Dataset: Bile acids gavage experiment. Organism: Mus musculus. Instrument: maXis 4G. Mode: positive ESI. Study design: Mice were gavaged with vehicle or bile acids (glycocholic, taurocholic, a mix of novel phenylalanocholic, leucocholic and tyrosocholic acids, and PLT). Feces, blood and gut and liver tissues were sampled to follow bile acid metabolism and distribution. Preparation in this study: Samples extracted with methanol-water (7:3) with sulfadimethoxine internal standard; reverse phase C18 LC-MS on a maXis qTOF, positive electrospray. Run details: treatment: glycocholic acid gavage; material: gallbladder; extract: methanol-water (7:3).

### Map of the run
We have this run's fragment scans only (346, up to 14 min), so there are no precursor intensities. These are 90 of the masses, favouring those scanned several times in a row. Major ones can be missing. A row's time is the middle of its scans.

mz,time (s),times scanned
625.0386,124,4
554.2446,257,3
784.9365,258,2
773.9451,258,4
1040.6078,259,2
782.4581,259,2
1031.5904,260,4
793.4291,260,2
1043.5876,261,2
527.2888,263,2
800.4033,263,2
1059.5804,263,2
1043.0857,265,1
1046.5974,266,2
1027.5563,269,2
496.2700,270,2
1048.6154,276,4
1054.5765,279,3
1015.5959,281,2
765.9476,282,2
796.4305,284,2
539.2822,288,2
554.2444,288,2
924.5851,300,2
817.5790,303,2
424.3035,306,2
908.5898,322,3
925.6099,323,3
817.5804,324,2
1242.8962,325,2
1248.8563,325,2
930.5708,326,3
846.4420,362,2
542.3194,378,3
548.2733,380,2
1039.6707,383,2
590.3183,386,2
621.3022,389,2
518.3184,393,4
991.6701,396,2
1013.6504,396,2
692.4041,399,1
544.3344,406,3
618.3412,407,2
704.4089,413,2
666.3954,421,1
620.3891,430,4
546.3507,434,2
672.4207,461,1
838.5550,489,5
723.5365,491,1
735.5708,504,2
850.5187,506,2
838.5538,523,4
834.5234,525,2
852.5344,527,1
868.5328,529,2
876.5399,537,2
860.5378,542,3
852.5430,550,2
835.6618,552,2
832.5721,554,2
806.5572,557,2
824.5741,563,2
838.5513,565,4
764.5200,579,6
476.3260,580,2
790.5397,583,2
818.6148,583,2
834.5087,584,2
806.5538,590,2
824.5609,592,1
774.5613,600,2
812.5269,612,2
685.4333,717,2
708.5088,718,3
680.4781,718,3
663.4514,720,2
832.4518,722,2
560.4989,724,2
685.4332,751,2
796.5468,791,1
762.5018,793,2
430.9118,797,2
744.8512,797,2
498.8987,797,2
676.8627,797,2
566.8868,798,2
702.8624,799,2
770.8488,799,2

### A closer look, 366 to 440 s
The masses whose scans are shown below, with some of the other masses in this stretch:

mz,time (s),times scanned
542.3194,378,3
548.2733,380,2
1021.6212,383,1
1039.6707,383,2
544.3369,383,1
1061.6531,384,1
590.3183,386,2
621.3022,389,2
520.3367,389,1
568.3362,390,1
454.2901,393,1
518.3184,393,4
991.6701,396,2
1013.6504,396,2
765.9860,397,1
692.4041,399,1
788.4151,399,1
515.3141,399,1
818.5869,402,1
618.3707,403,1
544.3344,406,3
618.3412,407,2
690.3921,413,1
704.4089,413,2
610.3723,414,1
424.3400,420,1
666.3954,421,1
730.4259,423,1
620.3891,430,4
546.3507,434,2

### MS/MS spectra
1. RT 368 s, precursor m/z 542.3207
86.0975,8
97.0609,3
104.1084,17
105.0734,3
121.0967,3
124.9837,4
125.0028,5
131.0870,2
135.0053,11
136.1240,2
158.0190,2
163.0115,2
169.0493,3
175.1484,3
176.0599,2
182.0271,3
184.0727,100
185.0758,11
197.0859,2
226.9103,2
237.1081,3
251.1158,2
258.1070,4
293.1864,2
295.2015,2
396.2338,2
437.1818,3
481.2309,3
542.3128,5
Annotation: Level 3: LPC 20:5 | C28H48NO7P | [M+H]+.
Assigned peaks: m/z 86.0975 C5H12N+

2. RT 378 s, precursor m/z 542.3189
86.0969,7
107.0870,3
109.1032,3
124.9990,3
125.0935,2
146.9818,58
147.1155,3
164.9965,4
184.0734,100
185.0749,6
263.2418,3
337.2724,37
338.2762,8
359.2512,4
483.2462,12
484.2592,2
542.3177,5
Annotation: Tentative composition C26H50NNaO7P+. (p = 0.87).
Assigned peaks: m/z 542.3177 C26H50NNaO7P+ (precursor); m/z 483.2462 C23H41NaO7P+ loss of C3H9N; m/z 146.9818 C2H5NaO4P+; m/z 86.0969 C5H12N+

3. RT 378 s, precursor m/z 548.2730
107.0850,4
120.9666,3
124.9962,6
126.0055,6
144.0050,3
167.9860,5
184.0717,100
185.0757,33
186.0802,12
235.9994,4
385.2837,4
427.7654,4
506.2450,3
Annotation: Tentative composition C27H44NNaO7P+. This scan alone may not settle the call. (p = 0.78)

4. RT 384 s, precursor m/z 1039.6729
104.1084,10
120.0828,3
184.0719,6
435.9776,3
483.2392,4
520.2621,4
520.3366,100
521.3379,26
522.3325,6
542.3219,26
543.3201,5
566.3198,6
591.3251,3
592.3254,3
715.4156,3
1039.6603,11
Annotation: Tentative composition C52H101N2O14P2+. Much of the strong signal is not assigned to this ion.

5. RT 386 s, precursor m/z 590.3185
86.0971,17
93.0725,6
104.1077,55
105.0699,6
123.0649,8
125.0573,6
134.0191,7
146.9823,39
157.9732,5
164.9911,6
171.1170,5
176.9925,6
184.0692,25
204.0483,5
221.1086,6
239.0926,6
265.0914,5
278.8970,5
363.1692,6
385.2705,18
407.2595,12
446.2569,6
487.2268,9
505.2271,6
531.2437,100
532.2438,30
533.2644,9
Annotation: Composition C30H50NNaO7P+; not identified further. (p = 0.97).
Assigned peaks: m/z 533.2644 C27H43NaO7P+ loss of C3H7N; m/z 532.2438 C26H40NNaO7P+ loss of C4H10; m/z 407.2595 C27H35O3+; m/z 363.1692 C18H29NaO4P+; m/z 176.9925 C3H7NaO5P+; m/z 171.1170 C13H15+; m/z 146.9823 C2H5NaO4P+; m/z 125.0573 C5H10NaO2+; m/z 123.0649 C4H11O4+; m/z 105.0699 C8H9+; m/z 104.1077 C5H14NO+; m/z 86.0971 C5H12N+

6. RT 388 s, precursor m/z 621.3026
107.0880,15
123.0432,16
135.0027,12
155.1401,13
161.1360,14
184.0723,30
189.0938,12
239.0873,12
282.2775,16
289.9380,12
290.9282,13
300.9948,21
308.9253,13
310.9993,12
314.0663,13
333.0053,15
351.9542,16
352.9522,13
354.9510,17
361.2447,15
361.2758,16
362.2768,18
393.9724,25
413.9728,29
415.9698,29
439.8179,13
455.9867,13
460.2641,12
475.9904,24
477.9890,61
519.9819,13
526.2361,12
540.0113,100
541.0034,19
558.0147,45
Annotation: Composition C29H50O12P+; not identified further. This scan alone may not settle the call. Much of the strong signal is not assigned to this ion.

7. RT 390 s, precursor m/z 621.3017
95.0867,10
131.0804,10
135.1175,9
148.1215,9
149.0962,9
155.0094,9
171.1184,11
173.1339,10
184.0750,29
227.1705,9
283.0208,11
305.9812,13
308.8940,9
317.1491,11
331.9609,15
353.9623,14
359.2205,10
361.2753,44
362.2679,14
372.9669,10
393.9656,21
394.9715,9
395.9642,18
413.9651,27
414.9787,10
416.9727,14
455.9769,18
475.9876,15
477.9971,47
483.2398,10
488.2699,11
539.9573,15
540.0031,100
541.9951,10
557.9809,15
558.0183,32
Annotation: Composition C29H50O12P+; not identified further. This scan alone may not settle the call. Much of the strong signal is not assigned to this ion.

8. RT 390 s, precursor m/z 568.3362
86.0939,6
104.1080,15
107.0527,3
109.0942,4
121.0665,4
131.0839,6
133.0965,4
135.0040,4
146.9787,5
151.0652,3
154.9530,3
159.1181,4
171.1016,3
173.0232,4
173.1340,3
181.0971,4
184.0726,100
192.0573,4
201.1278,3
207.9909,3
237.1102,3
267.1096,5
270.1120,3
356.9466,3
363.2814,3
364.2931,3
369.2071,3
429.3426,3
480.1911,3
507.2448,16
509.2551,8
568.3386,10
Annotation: Tentatively the lipid LPC 22:6 (C30H50NO7P, [M+H]+). This scan alone may not settle the call. (p = 0.54).
Assigned peaks: m/z 568.3386 C30H51NO7P+ (precursor); m/z 104.1080 C5H14NO+

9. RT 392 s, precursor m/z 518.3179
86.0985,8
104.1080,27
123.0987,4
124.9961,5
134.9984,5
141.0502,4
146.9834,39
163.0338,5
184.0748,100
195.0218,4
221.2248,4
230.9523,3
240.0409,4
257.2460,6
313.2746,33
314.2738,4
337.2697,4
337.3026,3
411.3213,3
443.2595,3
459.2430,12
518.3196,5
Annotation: Composition C24H50NNaO7P+; not identified further. This scan alone may not settle the call.

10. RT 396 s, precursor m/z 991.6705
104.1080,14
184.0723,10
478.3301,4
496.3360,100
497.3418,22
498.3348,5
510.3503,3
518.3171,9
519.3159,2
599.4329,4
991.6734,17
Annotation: Composition C48H101N2O14P2+; not identified further. (p = 0.98). Likely class: Glycerophospholipids.
Assigned peaks: m/z 991.6734 C48H101N2O14P2+ (precursor); m/z 104.1080 C5H14NO+

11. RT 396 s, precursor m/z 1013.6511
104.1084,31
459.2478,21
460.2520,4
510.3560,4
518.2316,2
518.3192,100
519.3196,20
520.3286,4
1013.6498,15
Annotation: Composition C48H100N2NaO14P2+; not identified further. This ion alone may not settle the call. (p = 0.93)

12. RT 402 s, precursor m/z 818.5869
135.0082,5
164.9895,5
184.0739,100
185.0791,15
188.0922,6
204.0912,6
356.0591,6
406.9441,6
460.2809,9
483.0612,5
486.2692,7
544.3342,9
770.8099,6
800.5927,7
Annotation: Likely the lipid PC 36:2;O2 (C44H84NO10P, [M+H]+). (p = 0.73).
Assigned peaks: m/z 188.0922 C8H14NO4+

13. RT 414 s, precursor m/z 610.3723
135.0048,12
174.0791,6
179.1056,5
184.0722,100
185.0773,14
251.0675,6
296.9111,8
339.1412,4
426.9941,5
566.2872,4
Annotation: Composition C29H57NO10P+; not identified further. This scan alone may not settle the call.

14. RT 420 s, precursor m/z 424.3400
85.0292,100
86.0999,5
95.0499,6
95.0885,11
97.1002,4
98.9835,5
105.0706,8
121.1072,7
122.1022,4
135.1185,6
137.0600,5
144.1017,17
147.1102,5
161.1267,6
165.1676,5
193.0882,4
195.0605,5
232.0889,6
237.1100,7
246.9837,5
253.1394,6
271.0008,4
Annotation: Composition C25H46NO4+; not identified further. (p = 0.99).
Assigned peaks: m/z 144.1017 C7H14NO2+; m/z 137.0600 C8H9O2+; m/z 105.0706 C8H9+; m/z 95.0499 C6H7O+; m/z 85.0292 C4H5O2+

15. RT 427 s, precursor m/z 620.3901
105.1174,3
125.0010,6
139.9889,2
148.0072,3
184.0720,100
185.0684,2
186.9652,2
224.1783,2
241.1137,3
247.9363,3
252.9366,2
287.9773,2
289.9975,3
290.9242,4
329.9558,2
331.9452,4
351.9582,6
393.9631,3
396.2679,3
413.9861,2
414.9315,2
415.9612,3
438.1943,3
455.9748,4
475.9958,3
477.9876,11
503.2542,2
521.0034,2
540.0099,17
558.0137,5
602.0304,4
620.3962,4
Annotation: Composition C31H59NO9P+; not identified further.

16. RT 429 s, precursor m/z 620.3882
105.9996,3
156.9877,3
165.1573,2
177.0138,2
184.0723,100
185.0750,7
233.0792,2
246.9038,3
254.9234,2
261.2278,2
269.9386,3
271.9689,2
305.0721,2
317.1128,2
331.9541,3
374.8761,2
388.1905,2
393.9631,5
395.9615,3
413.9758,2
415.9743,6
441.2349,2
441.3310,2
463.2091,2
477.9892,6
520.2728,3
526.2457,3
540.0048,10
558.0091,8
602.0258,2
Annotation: Composition C31H59NO9P+; not identified further. (p = 0.98)

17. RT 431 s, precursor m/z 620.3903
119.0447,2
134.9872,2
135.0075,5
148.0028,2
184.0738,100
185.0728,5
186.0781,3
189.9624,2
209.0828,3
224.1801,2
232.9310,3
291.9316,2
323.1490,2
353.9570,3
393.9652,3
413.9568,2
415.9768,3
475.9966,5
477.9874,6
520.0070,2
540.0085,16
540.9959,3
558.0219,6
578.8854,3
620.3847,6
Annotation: Tentative composition C31H59NO9P+.

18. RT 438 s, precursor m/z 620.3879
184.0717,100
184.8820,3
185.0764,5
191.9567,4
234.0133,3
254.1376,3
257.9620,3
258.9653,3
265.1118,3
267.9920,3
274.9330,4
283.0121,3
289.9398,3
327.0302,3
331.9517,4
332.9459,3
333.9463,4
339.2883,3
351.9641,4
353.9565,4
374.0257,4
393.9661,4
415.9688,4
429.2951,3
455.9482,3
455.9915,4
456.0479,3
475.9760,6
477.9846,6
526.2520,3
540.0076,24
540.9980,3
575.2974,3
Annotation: Tentative composition C31H59NO9P+.

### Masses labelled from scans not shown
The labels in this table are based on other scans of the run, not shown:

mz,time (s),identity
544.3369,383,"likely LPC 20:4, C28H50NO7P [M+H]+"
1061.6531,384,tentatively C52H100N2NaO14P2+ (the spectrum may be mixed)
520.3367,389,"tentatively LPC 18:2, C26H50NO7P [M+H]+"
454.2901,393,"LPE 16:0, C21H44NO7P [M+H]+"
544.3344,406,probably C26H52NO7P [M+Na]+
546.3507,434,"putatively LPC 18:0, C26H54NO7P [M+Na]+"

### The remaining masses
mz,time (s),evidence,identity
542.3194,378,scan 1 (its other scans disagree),"LPC 20:5, C28H48NO7P [M+H]+"
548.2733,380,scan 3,tentatively C27H44NNaO7P+
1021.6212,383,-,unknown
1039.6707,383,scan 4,tentatively C52H101N2O14P2+ (the spectrum may be mixed)
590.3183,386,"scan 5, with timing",probably [M+Na]+ of the molecule that gives 568.3362 (tentatively LPC 22:6)
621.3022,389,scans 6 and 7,probably C29H50O12P+ (the spectrum may be mixed)
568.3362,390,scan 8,"tentatively LPC 22:6, C30H50NO7P [M+H]+"
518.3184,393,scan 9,probably C24H50NNaO7P+
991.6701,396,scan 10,C48H101N2O14P2+
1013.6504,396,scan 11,probably C48H100N2NaO14P2+
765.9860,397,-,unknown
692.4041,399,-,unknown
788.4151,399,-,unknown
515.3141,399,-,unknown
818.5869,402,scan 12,"likely PC 36:2;O2, C44H84NO10P [M+H]+"
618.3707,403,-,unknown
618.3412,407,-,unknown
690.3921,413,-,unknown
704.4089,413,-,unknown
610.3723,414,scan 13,probably C29H57NO10P+
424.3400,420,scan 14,C25H46NO4+
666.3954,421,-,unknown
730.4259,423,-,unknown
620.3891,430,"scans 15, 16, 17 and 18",probably C31H59NO9P+

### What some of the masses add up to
- At 390 s, 2 masses probably come from one molecule, tentatively LPC 22:6 (C30H50NO7P): 568.3362 [M+H]+ and 590.3183 [M+Na]+.